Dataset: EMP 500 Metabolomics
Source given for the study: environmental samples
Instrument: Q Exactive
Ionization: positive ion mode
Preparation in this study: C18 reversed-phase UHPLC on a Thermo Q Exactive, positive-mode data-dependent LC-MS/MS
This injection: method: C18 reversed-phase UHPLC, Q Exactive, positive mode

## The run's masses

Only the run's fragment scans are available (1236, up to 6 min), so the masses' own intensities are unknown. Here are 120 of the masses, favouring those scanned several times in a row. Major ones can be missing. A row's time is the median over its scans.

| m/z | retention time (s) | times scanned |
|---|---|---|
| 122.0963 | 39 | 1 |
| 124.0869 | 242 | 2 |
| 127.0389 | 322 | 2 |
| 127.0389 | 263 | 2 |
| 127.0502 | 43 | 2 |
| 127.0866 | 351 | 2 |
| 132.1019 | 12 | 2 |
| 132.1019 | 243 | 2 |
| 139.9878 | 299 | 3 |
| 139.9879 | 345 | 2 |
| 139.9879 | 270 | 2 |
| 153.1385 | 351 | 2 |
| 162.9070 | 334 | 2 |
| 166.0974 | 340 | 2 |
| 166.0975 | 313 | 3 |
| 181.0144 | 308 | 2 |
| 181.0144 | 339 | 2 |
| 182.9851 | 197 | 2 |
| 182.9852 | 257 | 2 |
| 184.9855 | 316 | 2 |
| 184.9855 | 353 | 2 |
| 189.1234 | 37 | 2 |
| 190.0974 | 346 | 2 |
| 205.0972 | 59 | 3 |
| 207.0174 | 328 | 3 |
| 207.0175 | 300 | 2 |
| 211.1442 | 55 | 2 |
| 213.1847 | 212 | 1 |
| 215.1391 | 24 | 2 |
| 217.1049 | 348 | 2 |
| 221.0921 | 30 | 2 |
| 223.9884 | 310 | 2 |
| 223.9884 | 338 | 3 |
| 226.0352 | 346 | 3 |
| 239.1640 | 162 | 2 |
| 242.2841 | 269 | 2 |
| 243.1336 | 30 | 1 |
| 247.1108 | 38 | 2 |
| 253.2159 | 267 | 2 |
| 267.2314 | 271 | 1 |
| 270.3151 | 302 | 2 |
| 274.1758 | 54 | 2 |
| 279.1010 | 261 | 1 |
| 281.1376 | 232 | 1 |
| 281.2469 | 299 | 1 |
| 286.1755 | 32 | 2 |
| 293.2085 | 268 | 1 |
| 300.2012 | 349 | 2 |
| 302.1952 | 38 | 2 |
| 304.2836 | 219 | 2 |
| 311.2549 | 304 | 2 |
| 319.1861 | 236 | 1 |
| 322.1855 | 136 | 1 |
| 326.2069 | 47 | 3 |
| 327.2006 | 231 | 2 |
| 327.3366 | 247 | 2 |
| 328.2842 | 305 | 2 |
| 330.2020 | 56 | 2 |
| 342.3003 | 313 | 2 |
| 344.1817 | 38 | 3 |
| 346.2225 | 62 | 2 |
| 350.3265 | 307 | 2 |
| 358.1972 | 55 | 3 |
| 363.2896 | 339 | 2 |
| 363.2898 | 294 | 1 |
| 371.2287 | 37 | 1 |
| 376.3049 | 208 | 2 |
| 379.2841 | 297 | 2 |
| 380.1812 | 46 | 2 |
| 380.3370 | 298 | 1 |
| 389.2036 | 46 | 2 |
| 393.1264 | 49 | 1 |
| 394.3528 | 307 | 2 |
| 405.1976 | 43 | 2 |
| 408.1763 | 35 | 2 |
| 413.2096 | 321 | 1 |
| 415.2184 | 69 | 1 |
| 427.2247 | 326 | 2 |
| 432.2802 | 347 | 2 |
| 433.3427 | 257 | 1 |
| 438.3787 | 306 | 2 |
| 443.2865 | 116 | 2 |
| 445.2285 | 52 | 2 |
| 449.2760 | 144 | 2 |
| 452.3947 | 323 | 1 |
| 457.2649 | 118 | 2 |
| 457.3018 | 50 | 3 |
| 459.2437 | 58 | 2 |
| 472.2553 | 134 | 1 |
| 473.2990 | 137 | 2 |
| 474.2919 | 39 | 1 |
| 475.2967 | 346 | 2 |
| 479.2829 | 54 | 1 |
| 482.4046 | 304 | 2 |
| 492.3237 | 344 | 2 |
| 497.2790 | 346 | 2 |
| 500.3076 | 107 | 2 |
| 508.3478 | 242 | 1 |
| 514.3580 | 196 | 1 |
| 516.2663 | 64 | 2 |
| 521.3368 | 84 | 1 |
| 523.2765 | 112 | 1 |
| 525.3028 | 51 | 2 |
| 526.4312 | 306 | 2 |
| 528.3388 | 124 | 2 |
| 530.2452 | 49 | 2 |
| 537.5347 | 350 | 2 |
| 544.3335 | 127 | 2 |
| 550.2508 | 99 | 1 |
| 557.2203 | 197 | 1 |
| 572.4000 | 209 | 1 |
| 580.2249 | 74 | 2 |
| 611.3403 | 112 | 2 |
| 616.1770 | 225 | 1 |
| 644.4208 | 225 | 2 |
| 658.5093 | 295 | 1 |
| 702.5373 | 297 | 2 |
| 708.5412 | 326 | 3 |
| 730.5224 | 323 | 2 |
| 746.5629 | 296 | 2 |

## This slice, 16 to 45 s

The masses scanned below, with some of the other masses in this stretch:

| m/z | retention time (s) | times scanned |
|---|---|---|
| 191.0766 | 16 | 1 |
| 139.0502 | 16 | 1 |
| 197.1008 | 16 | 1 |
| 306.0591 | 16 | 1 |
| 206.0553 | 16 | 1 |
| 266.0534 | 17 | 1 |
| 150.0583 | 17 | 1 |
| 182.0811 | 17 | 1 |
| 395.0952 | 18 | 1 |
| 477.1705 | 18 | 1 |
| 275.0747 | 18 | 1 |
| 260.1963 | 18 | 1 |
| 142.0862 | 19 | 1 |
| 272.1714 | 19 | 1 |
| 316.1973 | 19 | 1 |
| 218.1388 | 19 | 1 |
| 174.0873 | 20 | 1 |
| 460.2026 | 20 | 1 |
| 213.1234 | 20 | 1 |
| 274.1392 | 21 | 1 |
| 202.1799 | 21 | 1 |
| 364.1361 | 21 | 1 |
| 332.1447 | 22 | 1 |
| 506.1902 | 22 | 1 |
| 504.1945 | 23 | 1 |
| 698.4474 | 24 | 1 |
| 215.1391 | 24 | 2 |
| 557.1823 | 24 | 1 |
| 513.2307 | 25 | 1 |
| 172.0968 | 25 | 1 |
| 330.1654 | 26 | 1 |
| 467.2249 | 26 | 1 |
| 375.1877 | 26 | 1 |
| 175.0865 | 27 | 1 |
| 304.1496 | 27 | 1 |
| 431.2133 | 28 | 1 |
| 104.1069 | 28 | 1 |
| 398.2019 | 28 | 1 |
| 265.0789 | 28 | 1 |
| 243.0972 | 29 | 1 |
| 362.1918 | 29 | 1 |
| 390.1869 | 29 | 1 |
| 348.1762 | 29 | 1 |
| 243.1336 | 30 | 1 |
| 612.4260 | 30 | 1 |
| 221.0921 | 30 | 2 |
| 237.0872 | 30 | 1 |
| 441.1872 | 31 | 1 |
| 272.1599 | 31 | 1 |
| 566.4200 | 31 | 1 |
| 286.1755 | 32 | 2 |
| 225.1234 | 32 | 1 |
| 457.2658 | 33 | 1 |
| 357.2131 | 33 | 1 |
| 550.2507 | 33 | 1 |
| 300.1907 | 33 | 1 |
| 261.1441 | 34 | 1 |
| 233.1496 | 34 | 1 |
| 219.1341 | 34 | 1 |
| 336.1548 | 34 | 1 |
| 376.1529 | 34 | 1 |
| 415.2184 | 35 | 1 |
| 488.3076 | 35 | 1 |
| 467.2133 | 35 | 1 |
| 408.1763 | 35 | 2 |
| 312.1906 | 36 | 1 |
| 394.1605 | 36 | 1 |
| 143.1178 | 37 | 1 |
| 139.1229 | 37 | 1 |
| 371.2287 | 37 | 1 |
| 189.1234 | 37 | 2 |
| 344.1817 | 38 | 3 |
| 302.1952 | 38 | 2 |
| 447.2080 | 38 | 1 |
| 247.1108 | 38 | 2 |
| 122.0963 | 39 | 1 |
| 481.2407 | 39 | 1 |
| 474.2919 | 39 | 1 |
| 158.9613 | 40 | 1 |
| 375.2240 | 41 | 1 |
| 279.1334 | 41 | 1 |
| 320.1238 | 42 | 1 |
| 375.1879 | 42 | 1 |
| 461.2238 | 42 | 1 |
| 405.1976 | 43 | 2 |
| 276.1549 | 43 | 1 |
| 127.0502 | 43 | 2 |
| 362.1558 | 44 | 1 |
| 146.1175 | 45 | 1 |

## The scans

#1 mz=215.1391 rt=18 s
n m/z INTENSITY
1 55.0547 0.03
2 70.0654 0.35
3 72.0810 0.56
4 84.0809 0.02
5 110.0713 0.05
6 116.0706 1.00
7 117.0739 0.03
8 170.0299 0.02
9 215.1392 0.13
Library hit: Valylproline; C10H18N2O3; [M+H]+; C(=O)(O)C1CCCN1C(=O)C(N)C(C)C.
Peak assignments: 215.1392 precursor; 116.0706 C5H10NO2+ (piece *N1CCCC1C(=O)O); 84.0809 C5H10N+; 72.0810 C4H10N+ valine immonium; 70.0654 C4H8N+ pyrrolinium (proline/pyrrolidine immonium); 55.0547 C4H7+

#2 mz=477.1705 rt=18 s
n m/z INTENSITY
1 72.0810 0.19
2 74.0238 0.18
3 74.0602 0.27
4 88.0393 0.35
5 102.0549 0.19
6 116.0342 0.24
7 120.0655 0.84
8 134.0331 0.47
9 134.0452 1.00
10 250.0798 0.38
Small ions: 120.0655 C4H10NO3+, 116.0342 C4H6NO3+, 102.0549 C4H8NO2+, 88.0393 C3H6NO2+, 74.0602 C3H8NO+, 74.0238 C2H4NO2+, 72.0810 C4H10N+. No formula scored well. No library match.

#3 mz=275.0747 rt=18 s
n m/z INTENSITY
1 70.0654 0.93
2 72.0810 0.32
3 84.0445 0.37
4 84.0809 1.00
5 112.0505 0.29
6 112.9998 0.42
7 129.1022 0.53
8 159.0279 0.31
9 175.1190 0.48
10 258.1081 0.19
Small ions: 112.0505 C4H6N3O+, 84.0809 C5H10N+, 84.0445 C4H6NO+, 72.0810 C4H10N+, 70.0654 C4H8N+. Often a marker: 84.0809 (lysine or pipecolate immonium), 84.0445 (glutamate or glutamine fragment), 70.0654 (proline immonium); isomers are possible. No formula scored well. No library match.

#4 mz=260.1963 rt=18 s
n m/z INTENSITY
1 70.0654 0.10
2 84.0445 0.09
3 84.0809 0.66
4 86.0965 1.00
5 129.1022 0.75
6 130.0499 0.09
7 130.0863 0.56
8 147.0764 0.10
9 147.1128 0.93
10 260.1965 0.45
Ion C12H26N3O3+, likely [M+H]+ of C12H25N3O3; structure open. Likely class: Carboxylic acids and derivatives.
Ranked candidates for C12H25N3O3 [M+H]+: isoleucyl-lysine, CCC(C)C(N)C(=O)NC(CCCCN)C(=O)O (0.20); leucyllysine, CC(C)CC(N)C(=O)NC(CCCCN)C(=O)O (0.12); other (0.68)
Peak assignments: 260.1965 precursor; 147.1128 C6H15N2O2+; 147.0764 C5H11N2O3+; 130.0863 C6H12NO2+; 130.0499 C5H8NO3+; 129.1022 C6H13N2O+; 86.0965 C5H12N+; 84.0809 C5H10N+; 84.0445 C4H6NO+; 70.0654 C4H8N+

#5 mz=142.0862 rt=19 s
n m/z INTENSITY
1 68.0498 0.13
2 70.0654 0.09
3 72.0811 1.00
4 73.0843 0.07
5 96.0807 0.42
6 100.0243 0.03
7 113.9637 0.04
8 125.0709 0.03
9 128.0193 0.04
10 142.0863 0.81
Ion C7H12NO2+, likely [M+H]+ of C7H11NO2; structure open.
Peak assignments: 142.0863 precursor; 96.0807 C6H10N+ loss of CH2O2; 72.0811 C4H10N+ loss of C3H2O2; 70.0654 C4H8N+ loss of C3H4O2; 68.0498 C4H6N+ loss of C3H6O2

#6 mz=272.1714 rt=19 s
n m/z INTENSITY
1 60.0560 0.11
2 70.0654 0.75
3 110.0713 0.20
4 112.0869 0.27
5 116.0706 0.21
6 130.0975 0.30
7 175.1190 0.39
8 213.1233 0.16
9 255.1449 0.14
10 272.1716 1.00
Ion C11H22N5O3+, likely [M+H]+ of C11H21N5O3; structure open. Likely class: Carboxylic acids and derivatives.
Ranked candidates for C11H21N5O3 [M+H]+: NC(N)=NCCCC(N)C(=O)N1CCCC1C(=O)O (0.40); Prolylarginine, N=C(N)NCCCC(NC(=O)C1CCCN1)C(=O)O (0.07); other (0.53)
Peak assignments: 272.1716 precursor; 255.1449 C11H19N4O3+ loss of NH3; 213.1233 C10H17N2O3+ loss of CH5N3; 175.1190 C6H15N4O2+ loss of C5H7NO; 130.0975 C5H12N3O+; 116.0706 C5H10NO2+; 112.0869 C5H10N3+; 110.0713 C5H8N3+; 70.0654 C4H8N+

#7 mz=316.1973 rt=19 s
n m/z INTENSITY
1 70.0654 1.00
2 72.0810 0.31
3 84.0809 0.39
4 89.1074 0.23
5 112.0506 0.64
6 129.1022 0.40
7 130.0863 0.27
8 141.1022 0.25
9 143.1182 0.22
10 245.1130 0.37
Best ion formula, uncertain: C13H26N5O4+.
Peak assignments: 245.1130 C8H15N5O4+•; 143.1182 C7H15N2O+; 141.1022 C7H13N2O+; 130.0863 C6H12NO2+; 129.1022 C6H13N2O+; 112.0506 C4H6N3O+; 89.1074 C4H13N2+; 84.0809 C5H10N+; 72.0810 C4H10N+; 70.0654 C4H8N+

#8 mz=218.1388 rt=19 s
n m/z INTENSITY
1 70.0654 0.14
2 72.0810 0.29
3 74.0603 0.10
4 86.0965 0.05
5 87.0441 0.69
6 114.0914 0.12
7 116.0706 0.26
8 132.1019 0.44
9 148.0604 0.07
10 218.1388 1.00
The ion is C10H20NO4+.
Ranked candidates for C10H20NO4 [M]+: 4-[3-carboxypropyl(dimethyl)azaniumyl]butanoate, C[N+](C)(CCCC(=O)O)CCCC(=O)O (0.11); other (0.89)
Peak assignments: 218.1388 precursor; 148.0604 C5H10NO4+ loss of C5H10; 132.1019 C6H14NO2+ loss of C4H6O2; 116.0706 C5H10NO2+; 114.0914 C6H12NO+; 87.0441 C4H7O2+; 86.0965 C5H12N+; 74.0603 C3H8NO+; 72.0810 C4H10N+; 70.0654 C4H8N+

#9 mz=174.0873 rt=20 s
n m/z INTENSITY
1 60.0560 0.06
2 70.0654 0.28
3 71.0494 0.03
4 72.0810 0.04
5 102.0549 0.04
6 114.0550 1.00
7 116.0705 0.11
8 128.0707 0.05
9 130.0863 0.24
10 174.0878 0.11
Tentatively 2-oxoarginine, N=C(N)NCCCC(=O)C(=O)O (C6H11N3O3, [M+H]+). Likely class: Carboxylic acids and derivatives.
Ranked candidates for C6H11N3O3 [M+H]+: 2-oxoarginine, N=C(N)NCCCC(=O)C(=O)O (0.68); other (0.32)
Peak assignments: 174.0878 precursor; 116.0705 C5H10NO2+ loss of CH2N2O; 114.0550 C5H8NO2+ loss of CH4N2O; 70.0654 C4H8N+

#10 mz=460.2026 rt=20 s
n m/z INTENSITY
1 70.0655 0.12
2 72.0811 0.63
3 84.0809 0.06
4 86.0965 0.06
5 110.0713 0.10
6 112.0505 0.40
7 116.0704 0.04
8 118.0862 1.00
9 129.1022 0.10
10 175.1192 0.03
Small ions: 118.0862 C5H12NO2+, 112.0505 C4H6N3O+, 110.0713 C5H8N3+, 86.0965 C5H12N+, 84.0809 C5H10N+, 72.0811 C4H10N+, 70.0655 C4H8N+. No formula scored well. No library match.

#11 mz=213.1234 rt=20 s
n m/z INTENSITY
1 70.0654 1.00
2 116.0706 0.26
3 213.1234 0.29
Likely Pro-Pro, O=C(O)C1CCCN1C(=O)C1CCCN1 or a close isomer (C10H16N2O3, [M+H]+). Likely class: Carboxylic acids and derivatives.
Peak assignments: 213.1234 precursor; 116.0706 C5H10NO2+ loss of C5H7NO; 70.0654 C4H8N+

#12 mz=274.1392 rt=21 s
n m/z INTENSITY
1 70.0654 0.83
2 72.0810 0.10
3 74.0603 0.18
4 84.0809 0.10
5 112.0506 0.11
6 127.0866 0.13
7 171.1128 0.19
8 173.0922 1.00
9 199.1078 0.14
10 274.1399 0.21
[M+H]+ of C11H19N3O5; a weak lead is Thr-Pro-Gly, CC(O)C(N)C(=O)N1CCCC1C(=O)NCC(=O)O or something close to it. Likely class: Carboxylic acids and derivatives.
Ranked candidates for C11H19N3O5 [M+H]+: Thr-Pro-Gly, CC(O)C(N)C(=O)N1CCCC1C(=O)NCC(=O)O (0.35); other (0.65)
Peak assignments: 274.1399 precursor; 199.1078 C9H15N2O3+ loss of C2H5NO2; 173.0922 C7H13N2O3+; 171.1128 C8H15N2O2+; 127.0866 C6H11N2O+; 112.0506 C4H6N3O+; 84.0809 C5H10N+; 74.0603 C3H8NO+; 72.0810 C4H10N+; 70.0654 C4H8N+

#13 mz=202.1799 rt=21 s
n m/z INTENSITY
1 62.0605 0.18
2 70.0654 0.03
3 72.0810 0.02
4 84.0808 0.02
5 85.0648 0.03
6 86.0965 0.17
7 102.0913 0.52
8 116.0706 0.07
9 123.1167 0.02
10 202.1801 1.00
Tentative: 4-Hydroxy-1-(2-hydroxyethyl)-2,2,6,6-tetramethylpiperidine (C11H23NO2, [M+H]+), CC1(C)CC(O)CC(C)(C)N1CCO, or a close isomer.
Peak assignments: 202.1801 precursor; 123.1167 C9H15+; 102.0913 C5H12NO+; 85.0648 C5H9O+; 84.0808 C5H10N+; 62.0605 C2H8NO+

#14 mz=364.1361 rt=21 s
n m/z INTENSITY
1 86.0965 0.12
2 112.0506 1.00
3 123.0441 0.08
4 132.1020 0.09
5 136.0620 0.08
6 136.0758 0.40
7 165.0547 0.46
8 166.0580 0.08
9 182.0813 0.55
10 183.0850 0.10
Small ions: 136.0758 C8H10NO+, 132.1020 C6H14NO2+, 123.0441 C7H7O2+, 112.0506 C4H6N3O+, 86.0965 C5H12N+. Often a marker: 136.0758 (tyrosine immonium); isomers are possible. Formula candidates: C14H18N7O5+ 0.26. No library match.

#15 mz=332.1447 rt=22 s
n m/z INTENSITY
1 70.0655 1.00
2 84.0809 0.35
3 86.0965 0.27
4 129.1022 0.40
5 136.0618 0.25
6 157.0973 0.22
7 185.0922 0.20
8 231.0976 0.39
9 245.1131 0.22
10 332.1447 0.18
Ion C13H22N3O7+, likely [M+H]+ of C13H21N3O7; structure open.
Peak assignments: 332.1447 precursor; 245.1131 C10H17N2O5+ loss of C3H5NO2; 231.0976 C9H15N2O5+; 185.0922 C8H13N2O3+; 157.0973 C7H13N2O2+; 129.1022 C6H13N2O+; 86.0965 C5H12N+; 84.0809 C5H10N+; 70.0655 C4H8N+

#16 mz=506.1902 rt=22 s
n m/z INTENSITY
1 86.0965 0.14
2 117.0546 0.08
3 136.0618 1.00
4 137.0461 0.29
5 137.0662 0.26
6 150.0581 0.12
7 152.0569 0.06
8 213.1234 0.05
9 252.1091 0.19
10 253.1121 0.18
Small ions: 136.0618 C5H6N5+, 117.0546 C5H9O3+, 86.0965 C5H12N+. Often a marker: 136.0618 (protonated adenine); isomers are possible. No formula scored well. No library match.

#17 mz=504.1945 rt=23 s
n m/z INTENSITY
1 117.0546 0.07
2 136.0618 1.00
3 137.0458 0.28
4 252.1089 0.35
Small ions: 117.0546 C5H9O3+. No formula scored well. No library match.

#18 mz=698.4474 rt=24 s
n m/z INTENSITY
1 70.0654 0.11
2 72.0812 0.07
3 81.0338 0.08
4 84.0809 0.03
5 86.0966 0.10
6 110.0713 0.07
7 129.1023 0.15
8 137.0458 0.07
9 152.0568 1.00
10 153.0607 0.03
Small ions: 129.1023 C6H13N2O+, 110.0713 C5H8N3+, 86.0966 C5H12N+, 81.0338 C5H5O+, 72.0812 C4H10N+, 70.0654 C4H8N+. No formula scored well. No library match.

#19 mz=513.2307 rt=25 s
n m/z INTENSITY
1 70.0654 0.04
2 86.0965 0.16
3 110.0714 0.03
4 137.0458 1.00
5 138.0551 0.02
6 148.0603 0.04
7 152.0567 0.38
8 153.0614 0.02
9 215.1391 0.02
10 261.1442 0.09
Small ions: 137.0458 C5H5N4O+, 86.0965 C5H12N+. Often a marker: 86.0965 (leucine or isoleucine immonium); isomers are possible. No formula scored well. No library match.

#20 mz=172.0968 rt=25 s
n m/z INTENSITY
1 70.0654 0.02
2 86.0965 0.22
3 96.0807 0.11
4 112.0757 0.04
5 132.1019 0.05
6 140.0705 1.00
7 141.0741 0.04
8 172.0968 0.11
Ion C8H14NO3+, likely [M+H]+ of C8H13NO3; structure open.
Peak assignments: 172.0968 precursor; 140.0705 C7H10NO2+ loss of CH4O; 96.0807 C6H10N+ loss of C2H4O3; 86.0965 C5H12N+ loss of C3H2O3

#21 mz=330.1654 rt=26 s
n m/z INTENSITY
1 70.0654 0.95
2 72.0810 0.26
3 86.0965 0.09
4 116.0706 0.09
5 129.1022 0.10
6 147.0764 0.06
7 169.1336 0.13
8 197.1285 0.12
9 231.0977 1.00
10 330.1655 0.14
Ion C14H24N3O6+, likely [M+H]+ of C14H23N3O6; structure open.
Ranked candidates for C14H23N3O6 [M+H]+: Val-Pro-Asp, CC(C)C(N)C(=O)N1CCCC1C(=O)NC(CC(=O)O)C(=O)O (0.43); other (0.57)
Peak assignments: 330.1655 precursor; 231.0977 C9H15N2O5+ loss of C5H9NO; 197.1285 C10H17N2O2+; 169.1336 C9H17N2O+; 147.0764 C5H11N2O3+; 129.1022 C6H13N2O+; 116.0706 C5H10NO2+; 86.0965 C5H12N+; 72.0810 C4H10N+; 70.0654 C4H8N+

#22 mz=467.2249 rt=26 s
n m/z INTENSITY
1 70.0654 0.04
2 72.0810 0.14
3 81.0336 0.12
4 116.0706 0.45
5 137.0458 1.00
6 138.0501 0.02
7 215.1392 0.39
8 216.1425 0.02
Small ions: 116.0706 C5H10NO2+, 81.0336 C5H5O+, 72.0810 C4H10N+. No formula scored well. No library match.

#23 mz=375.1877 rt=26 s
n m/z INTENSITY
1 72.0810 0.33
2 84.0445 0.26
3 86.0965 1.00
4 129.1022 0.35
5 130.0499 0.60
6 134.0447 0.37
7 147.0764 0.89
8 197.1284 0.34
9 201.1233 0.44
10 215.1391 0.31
[M+H]+ of C15H26N4O7; a weak lead is Leu-Asp-Gln, CC(C)CC(N)C(=O)NC(CC(=O)O)C(=O)NC(CCC(N)=O)C(=O)O or something close to it. Likely class: Polypeptides.
Ranked candidates for C15H26N4O7 [M+H]+: Leu-Asp-Gln, CC(C)CC(N)C(=O)NC(CC(=O)O)C(=O)NC(CCC(N)=O)C(=O)O (0.16); other (0.84)
Peak assignments: 215.1391 C10H19N2O3+; 201.1233 C9H17N2O3+; 197.1284 C10H17N2O2+; 147.0764 C5H11N2O3+; 134.0447 C4H8NO4+; 130.0499 C5H8NO3+; 129.1022 C6H13N2O+; 86.0965 C5H12N+; 84.0445 C4H6NO+; 72.0810 C4H10N+

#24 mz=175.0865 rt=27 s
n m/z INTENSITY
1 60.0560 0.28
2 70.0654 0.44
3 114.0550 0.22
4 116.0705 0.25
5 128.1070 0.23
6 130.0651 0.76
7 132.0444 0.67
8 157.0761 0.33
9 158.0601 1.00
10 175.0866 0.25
The ion is C10H11N2O+. May be an in-source fragment.
Peak assignments: 175.0866 precursor; 158.0601 C10H8NO+ loss of NH3; 157.0761 C10H9N2+ loss of H2O; 132.0444 C8H6NO+ loss of C2H5N; 130.0651 C9H8N+ loss of CH3NO; 70.0654 C4H8N+

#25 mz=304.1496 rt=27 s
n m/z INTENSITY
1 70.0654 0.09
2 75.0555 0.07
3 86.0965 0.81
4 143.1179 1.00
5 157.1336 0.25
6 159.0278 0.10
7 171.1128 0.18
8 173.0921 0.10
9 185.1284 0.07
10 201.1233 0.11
Ion C12H22N3O6+, likely [M+H]+ of C12H21N3O6; structure open.
Ranked candidates for C12H21N3O6 [M+H]+: Gly-Ile-Asp, CCC(C)C(NC(=O)CN)C(=O)NC(CC(=O)O)C(=O)O (0.10); Gly-Leu-Asp, CC(C)CC(NC(=O)CN)C(=O)NC(CC(=O)O)C(=O)O (0.06); other (0.84)
Peak assignments: 201.1233 C9H17N2O3+; 185.1284 C9H17N2O2+; 173.0921 C7H13N2O3+; 171.1128 C8H15N2O2+; 157.1336 C8H17N2O+; 143.1179 C7H15N2O+; 86.0965 C5H12N+; 75.0555 C2H7N2O+; 70.0654 C4H8N+

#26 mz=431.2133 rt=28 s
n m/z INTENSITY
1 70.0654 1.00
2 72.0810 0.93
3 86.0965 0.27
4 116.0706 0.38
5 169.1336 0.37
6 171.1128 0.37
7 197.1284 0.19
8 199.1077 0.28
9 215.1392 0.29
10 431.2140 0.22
Best ion formula, uncertain: C18H31N4O8+.
Peak assignments: 431.2140 precursor; 215.1392 C10H19N2O3+; 199.1077 C9H15N2O3+; 197.1284 C10H17N2O2+; 171.1128 C8H15N2O2+; 169.1336 C9H17N2O+; 116.0706 C5H10NO2+; 86.0965 C5H12N+; 72.0810 C4H10N+; 70.0654 C4H8N+

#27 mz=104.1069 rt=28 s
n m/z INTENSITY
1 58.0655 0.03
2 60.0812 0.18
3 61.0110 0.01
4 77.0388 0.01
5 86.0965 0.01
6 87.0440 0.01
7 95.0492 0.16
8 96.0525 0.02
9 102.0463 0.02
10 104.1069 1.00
Likely Choline, C[N+](C)(C)CCO (C5H14NO, [M]+). Likely class: Organonitrogen compounds.
Ranked candidates for C5H14NO [M]+: Choline, C[N+](C)(C)CCO (0.89); other (0.11)
Peak assignments: 104.1069 precursor; 86.0965 C5H12N+ loss of H2O; 60.0812 C3H10N+ protonated trimethylamine; 58.0655 C3H8N+ dimethyliminium

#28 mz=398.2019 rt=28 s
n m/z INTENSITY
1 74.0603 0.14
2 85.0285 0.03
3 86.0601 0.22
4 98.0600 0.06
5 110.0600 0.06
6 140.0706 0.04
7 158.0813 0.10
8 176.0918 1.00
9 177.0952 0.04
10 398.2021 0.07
The ion is best explained as C16H32NO10+.
Peak assignments: 398.2021 precursor; 176.0918 C7H14NO4+; 158.0813 C7H12NO3+

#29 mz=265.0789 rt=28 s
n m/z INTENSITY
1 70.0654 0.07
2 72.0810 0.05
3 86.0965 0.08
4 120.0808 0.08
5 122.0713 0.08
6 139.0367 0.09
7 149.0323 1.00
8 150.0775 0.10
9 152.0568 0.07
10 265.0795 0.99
Tentatively Thymidine, Cc1cn(C2CC(O)C(CO)O2)c(=O)[nH]c1=O (C10H14N2O5, [M+Na]+). Likely class: Pyrimidine nucleosides.
Ranked candidates for C10H14N2O5 [M+Na]+: Thymidine, Cc1cn(C2CC(O)C(CO)O2)c(=O)[nH]c1=O (0.69); other (0.31)
Peak assignments: 265.0795 precursor; 149.0323 C5H6N2NaO2+; 139.0367 C5H8NaO3+; 120.0808 C8H10N+; 86.0965 C5H12N+; 72.0810 C4H10N+; 70.0654 C4H8N+

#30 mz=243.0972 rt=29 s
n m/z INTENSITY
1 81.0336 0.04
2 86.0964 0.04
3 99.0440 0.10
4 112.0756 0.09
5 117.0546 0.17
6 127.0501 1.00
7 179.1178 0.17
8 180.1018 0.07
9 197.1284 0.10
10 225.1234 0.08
Elutes with scan 29, and together they fit one molecule, C10H14N2O5, as [M+Na]+ there and [M+H]+ here. Level 3: C10H14N2O5 | [M+H]+ | Thymidine or isomer | Cc1cn(C2CC(O)C(CO)O2)c(=O)[nH]c1=O. Belongs to Pyrimidine nucleosides.
Peak assignments: 127.0501 C5H7N2O2+; 117.0546 C5H9O3+; 99.0440 C5H7O2+; 81.0336 C5H5O+

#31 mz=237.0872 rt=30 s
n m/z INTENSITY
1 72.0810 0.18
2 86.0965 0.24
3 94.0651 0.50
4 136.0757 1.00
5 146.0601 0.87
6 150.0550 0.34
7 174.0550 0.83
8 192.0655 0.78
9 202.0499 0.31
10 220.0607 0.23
[M+H]+ of Formylkynurenine (C11H12N2O4); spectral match. NC(CC(=O)c1ccccc1NC=O)C(=O)O. Compound class: Organooxygen compounds.
Peak assignments: 220.0607 C11H10NO4+ loss of NH3; 202.0499 C11H8NO3+ loss of H2O + NH3; 192.0655 C10H10NO3+ loss of CH3NO; 174.0550 C10H8NO2+ loss of CH5NO2; 150.0550 C8H8NO2+ (piece *C(=O)c1ccccc1NC=O); 146.0601 C9H8NO+ loss of C2H5NO3; 136.0757 C8H10NO+; 94.0651 C6H8N+

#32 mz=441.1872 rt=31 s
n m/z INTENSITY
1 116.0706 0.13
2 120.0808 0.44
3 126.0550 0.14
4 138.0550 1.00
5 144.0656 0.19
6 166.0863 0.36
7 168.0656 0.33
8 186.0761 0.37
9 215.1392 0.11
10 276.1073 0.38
Ion C20H29N2O9+, likely [M+H]+ of C20H28N2O9; structure open.
Peak assignments: 276.1073 C11H18NO7+; 215.1392 C10H19N2O3+; 186.0761 C8H12NO4+; 168.0656 C8H10NO3+; 166.0863 C9H12NO2+; 144.0656 C6H10NO3+; 138.0550 C7H8NO2+; 126.0550 C6H8NO2+; 120.0808 C8H10N+; 116.0706 C5H10NO2+

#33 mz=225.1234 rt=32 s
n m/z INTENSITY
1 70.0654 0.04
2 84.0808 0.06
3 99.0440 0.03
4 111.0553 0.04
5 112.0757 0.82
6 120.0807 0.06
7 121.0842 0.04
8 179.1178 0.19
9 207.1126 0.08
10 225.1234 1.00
The ion is C11H17N2O3+.
Peak assignments: 225.1234 precursor; 207.1126 C11H15N2O2+ loss of H2O; 179.1178 C10H15N2O+ loss of CH2O2; 120.0807 C8H10N+; 112.0757 C6H10NO+; 111.0553 C5H7N2O+; 84.0808 C5H10N+; 70.0654 C4H8N+

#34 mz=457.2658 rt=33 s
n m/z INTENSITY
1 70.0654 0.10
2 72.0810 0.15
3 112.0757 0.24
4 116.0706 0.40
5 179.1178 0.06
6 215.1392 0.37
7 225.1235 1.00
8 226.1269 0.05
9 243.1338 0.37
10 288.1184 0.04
Ion C21H37N4O7+, likely [M+H]+ of C21H36N4O7; structure open.
Peak assignments: 243.1338 C11H19N2O4+; 225.1235 C11H17N2O3+; 215.1392 C10H19N2O3+; 179.1178 C10H15N2O+; 116.0706 C5H10NO2+; 112.0757 C6H10NO+; 72.0810 C4H10N+; 70.0654 C4H8N+

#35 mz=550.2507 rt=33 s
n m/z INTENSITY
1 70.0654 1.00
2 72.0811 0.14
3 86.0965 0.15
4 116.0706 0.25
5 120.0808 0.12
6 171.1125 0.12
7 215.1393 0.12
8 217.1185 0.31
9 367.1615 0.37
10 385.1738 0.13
Small ions: 120.0808 C8H10N+, 116.0706 C5H10NO2+, 86.0965 C5H12N+, 72.0811 C4H10N+, 70.0654 C4H8N+. Often a marker: 86.0965 (leucine or isoleucine immonium), 70.0654 (proline immonium); isomers are possible. No formula scored well. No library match.

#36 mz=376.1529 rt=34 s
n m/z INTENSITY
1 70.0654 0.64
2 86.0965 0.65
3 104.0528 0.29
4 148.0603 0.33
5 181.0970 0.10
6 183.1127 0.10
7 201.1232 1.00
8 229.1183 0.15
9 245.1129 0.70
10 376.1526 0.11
Ion C15H26N3O6S+, likely [M+H]+ of C15H25N3O6S; structure open.
Peak assignments: 376.1526 precursor; 245.1129 C10H17N2O5+; 229.1183 C10H17N2O4+; 201.1232 C9H17N2O3+; 183.1127 C9H15N2O2+; 181.0970 C9H13N2O2+; 148.0603 C5H10NO4+; 104.0528 C4H10NS+; 86.0965 C5H12N+; 70.0654 C4H8N+

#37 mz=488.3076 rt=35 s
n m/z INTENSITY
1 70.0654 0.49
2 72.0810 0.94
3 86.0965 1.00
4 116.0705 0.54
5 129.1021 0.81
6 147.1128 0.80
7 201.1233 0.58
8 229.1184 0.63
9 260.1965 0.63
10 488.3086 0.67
Ion C22H42N5O7+, likely [M+H]+ of C22H41N5O7; structure open. Likely class: Polypeptides.
Peak assignments: 488.3086 precursor; 260.1965 C12H26N3O3+; 229.1184 C10H17N2O4+; 201.1233 C9H17N2O3+; 147.1128 C6H15N2O2+; 129.1021 C6H13N2O+; 116.0705 C5H10NO2+; 86.0965 C5H12N+; 72.0810 C4H10N+; 70.0654 C4H8N+

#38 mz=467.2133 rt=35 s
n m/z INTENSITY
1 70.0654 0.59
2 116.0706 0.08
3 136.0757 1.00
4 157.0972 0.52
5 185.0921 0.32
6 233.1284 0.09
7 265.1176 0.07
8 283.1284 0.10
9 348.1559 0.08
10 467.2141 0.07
Ion C21H31N4O8+, likely [M+H]+ of C21H30N4O8; structure open.
Ranked candidates for C21H30N4O8 [M+H]+: CC(O)C(NC(=O)C(Cc1ccc(O)cc1)NC(=O)C1CCCN1C(=O)C(N)CO)C(=O)O (in silico) (0.20); other (0.80)
Peak assignments: 467.2141 precursor; 348.1559 C17H22N3O5+; 283.1284 C13H19N2O5+; 265.1176 C13H17N2O4+; 233.1284 C13H17N2O2+; 185.0921 C8H13N2O3+; 157.0972 C7H13N2O2+; 136.0757 C8H10NO+; 116.0706 C5H10NO2+; 70.0654 C4H8N+

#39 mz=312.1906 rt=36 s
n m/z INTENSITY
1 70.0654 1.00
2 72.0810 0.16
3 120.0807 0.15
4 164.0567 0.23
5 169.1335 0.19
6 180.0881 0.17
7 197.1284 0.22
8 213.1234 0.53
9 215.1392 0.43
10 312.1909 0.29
Ion C15H26N3O4+, likely [M+H]+ of C15H25N3O4; structure open. Likely class: Polypeptides.
Ranked candidates for C15H25N3O4 [M+H]+: Pro-Pro-Val, CC(C)C(NC(=O)C1CCCN1C(=O)C1CCCN1)C(=O)O (0.39); Val-pro-pro, CC(C)C(N)C(=O)N1CCCC1C(=O)N1CCCC1C(=O)O (0.11); Pro-Val-Pro, CC(C)C(NC(=O)C1CCCN1)C(=O)N1CCCC1C(=O)O (0.07); other (0.43)
Peak assignments: 312.1909 precursor; 215.1392 C10H19N2O3+ loss of C5H7NO; 213.1234 C10H17N2O3+ loss of C5H9NO; 197.1284 C10H17N2O2+; 169.1335 C9H17N2O+; 120.0807 C8H10N+; 72.0810 C4H10N+; 70.0654 C4H8N+

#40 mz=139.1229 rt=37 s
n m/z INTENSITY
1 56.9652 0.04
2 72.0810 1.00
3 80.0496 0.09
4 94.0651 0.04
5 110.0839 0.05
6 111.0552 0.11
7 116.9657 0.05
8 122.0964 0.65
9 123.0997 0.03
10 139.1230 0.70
Ion C8H15N2+, likely [M+H]+ of C8H14N2; structure open.
Ranked candidates for C8H14N2 [M+H]+: 4-pyrrol-1-ylbutan-1-amine, NCCCCn1cccc1 (0.41); other (0.59)
Peak assignments: 139.1230 precursor; 122.0964 C8H12N+ loss of NH3; 80.0496 C5H6N+ loss of C3H9N; 72.0810 C4H10N+ loss of C4H5N

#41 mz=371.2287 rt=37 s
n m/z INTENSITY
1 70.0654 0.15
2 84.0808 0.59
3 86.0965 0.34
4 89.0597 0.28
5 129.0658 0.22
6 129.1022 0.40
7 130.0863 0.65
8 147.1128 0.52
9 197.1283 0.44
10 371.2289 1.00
The ion is C17H31N4O5+. Likely class: Polypeptides.
Ranked candidates: Pyroglutamylisoleucyllysine, CCC(C)C(NC(=O)C1CCC(=O)N1)C(=O)NC(CCCCN)C(=O)O as [M+H]+ (0.21); PyroGlu-Leu-Lys, CC(C)CC(NC(=O)C1CCC(=O)N1)C(=O)NC(CCCCN)C(=O)O as [M+H]+ (0.07); glutamylisoleucyllysine, CCC(C)C(NC(=O)C(N)CCC(=O)O)C(=O)NC(CCCCN)C(=O)O as [M+H-H2O]+ (0.04); glutamylleucyllysine, CC(C)CC(NC(=O)C(N)CCC(=O)O)C(=O)NC(CCCCN)C(=O)O as [M+H-H2O]+ (0.04); other (0.64)
Peak assignments: 371.2289 precursor; 197.1283 C10H17N2O2+; 147.1128 C6H15N2O2+; 130.0863 C6H12NO2+; 129.1022 C6H13N2O+; 129.0658 C5H9N2O2+; 86.0965 C5H12N+; 84.0808 C5H10N+; 70.0654 C4H8N+

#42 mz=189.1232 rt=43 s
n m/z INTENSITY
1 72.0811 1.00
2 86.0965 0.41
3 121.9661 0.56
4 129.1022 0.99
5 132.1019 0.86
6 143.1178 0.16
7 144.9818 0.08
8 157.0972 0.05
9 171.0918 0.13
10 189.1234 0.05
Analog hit: Gly-Val | CC(C)C(NC(=O)CN)C(=O)O | [M+H]+ | delta +14.0157 | +CH2. So [M+H]+ of C8H16N2O3. Likely change: one more CH2 (methylated form or homolog). The scaffold is a hypothesis.
Peak assignments: 189.1234 precursor; 157.0972 C7H13N2O2+ loss of CH4O; 143.1178 C7H15N2O+ loss of CH2O2; 132.1019 C6H14NO2+ loss of C2H3NO; 129.1022 C6H13N2O+ loss of C2H4O2; 86.0965 C5H12N+; 72.0811 C4H10N+

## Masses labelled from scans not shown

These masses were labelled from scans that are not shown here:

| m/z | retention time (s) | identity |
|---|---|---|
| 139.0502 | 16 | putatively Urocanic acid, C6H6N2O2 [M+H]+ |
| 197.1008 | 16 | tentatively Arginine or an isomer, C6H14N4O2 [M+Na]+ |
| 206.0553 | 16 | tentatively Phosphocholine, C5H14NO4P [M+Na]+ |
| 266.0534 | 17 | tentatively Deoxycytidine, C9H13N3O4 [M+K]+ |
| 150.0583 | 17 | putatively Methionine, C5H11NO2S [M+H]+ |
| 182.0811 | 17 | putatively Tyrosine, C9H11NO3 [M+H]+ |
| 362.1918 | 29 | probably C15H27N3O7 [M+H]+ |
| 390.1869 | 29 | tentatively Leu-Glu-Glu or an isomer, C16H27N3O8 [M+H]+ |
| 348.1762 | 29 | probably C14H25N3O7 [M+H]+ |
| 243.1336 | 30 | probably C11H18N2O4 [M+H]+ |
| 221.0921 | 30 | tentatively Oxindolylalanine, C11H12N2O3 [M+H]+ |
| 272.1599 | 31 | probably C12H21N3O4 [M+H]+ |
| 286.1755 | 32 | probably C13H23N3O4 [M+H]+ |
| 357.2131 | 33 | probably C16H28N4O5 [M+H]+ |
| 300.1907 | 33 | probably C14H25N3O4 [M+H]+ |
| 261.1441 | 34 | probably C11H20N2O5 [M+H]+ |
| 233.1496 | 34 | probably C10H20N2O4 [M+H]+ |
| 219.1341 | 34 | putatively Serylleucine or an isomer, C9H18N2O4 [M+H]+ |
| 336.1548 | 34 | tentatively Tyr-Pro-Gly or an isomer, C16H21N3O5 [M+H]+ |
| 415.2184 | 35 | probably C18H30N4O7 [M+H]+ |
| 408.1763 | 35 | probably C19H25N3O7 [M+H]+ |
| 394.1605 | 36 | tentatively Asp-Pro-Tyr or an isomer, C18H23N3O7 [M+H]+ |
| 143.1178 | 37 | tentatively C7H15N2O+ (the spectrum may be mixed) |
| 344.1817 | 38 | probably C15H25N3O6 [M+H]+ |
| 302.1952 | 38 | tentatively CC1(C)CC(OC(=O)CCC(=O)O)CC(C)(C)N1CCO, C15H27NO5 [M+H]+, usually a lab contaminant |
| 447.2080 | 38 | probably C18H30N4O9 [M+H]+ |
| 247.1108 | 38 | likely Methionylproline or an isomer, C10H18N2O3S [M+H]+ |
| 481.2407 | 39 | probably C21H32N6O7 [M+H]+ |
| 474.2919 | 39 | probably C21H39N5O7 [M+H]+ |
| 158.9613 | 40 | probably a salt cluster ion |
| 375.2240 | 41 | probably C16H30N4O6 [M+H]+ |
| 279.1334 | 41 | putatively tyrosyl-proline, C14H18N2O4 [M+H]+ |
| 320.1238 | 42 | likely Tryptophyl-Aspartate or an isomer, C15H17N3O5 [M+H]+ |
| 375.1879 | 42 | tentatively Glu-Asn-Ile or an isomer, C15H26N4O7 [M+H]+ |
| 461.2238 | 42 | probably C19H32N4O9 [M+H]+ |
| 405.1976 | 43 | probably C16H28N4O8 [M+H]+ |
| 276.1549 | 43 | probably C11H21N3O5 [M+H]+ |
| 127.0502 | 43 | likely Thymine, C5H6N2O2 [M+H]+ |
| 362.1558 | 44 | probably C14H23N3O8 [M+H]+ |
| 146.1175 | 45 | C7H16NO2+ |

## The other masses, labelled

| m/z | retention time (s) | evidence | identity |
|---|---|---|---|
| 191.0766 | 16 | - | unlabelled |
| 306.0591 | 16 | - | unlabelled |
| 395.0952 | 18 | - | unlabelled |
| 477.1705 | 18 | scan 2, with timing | probably [2M+Na]+ of the molecule that gives 266.0534 (tentatively Deoxycytidine) |
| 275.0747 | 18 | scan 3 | unlabelled |
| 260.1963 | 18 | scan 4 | probably C12H25N3O3 [M+H]+ |
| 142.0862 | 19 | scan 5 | probably C7H11NO2 [M+H]+ |
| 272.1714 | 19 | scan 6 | probably C11H21N5O3 [M+H]+ |
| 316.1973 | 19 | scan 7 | tentatively C13H26N5O4+ |
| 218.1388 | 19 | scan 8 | C10H20NO4+ |
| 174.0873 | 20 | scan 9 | tentatively 2-oxoarginine, C6H11N3O3 [M+H]+ |
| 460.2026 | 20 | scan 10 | unlabelled |
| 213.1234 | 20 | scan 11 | likely Pro-Pro or an isomer, C10H16N2O3 [M+H]+ |
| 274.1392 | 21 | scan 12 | tentatively Thr-Pro-Gly or an isomer, C11H19N3O5 [M+H]+ |
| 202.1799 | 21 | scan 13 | tentatively 4-Hydroxy-1-(2-hydroxyethyl)-2,2,6,6-tetramethylpiperidine or an isomer, C11H23NO2 [M+H]+, usually a lab contaminant |
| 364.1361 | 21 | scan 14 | unlabelled |
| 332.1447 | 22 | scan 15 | probably C13H21N3O7 [M+H]+ |
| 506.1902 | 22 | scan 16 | unlabelled |
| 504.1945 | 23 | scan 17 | unlabelled |
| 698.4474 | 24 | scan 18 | unlabelled |
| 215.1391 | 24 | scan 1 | putatively Valylproline, C10H18N2O3 [M+H]+ |
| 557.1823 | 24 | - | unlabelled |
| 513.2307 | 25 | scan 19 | unlabelled |
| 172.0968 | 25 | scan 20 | probably C8H13NO3 [M+H]+ |
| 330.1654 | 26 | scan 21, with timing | probably [M+H-H2O]+ of the molecule that gives 348.1762 (C14H25N3O7) |
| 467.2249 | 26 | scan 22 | unlabelled |
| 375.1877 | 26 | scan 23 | tentatively Leu-Asp-Gln or an isomer, C15H26N4O7 [M+H]+ |
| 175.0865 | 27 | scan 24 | C10H11N2O+ |
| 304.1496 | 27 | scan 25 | probably C12H21N3O6 [M+H]+ |
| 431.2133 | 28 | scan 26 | tentatively C18H31N4O8+ |
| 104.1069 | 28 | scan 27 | likely Choline, C5H14NO [M]+ |
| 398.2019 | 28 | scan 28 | C16H32NO10+ |
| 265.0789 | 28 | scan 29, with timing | probably [M+Na]+ of the molecule that gives 243.0972 (tentatively Thymidine or an isomer) |
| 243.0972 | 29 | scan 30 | tentatively Thymidine or an isomer, C10H14N2O5 [M+H]+ |
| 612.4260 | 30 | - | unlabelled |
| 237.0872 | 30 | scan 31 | putatively Formylkynurenine, C11H12N2O4 [M+H]+ |
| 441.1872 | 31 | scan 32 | probably C20H28N2O9 [M+H]+ |
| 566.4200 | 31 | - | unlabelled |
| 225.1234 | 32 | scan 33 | C11H17N2O3+ |
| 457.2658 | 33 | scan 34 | probably C21H36N4O7 [M+H]+ |
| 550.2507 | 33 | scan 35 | unlabelled |
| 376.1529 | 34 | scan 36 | probably C15H25N3O6S [M+H]+ |
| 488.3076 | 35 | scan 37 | probably C22H41N5O7 [M+H]+ |
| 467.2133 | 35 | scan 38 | probably C21H30N4O8 [M+H]+ |
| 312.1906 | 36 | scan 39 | probably C15H25N3O4 [M+H]+ |
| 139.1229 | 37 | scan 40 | probably C8H14N2 [M+H]+ |
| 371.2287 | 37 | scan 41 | C17H31N4O5+ |
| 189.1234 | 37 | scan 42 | probably C8H16N2O3 [M+H]+ |
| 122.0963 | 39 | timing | probably [M+H-NH3]+ of the molecule that gives 139.1229 (C8H14N2) |

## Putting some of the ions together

- At 17 s, 2 masses probably come from one molecule, tentatively Deoxycytidine (C9H13N3O4): 266.0534 [M+K]+ and 477.1705 [2M+Na]+.
- At 29 s, 2 masses probably come from one molecule, tentatively Thymidine or an isomer (C10H14N2O5): 243.0972 [M+H]+ and 265.0789 [M+Na]+.
- At 29 s, 2 masses probably come from one molecule, C14H25N3O7: 348.1762 [M+H]+ and 330.1654 [M+H-H2O]+.
- At 37 s, 2 masses probably come from one molecule, C8H14N2: 139.1229 [M+H]+ and 122.0963 [M+H-NH3]+.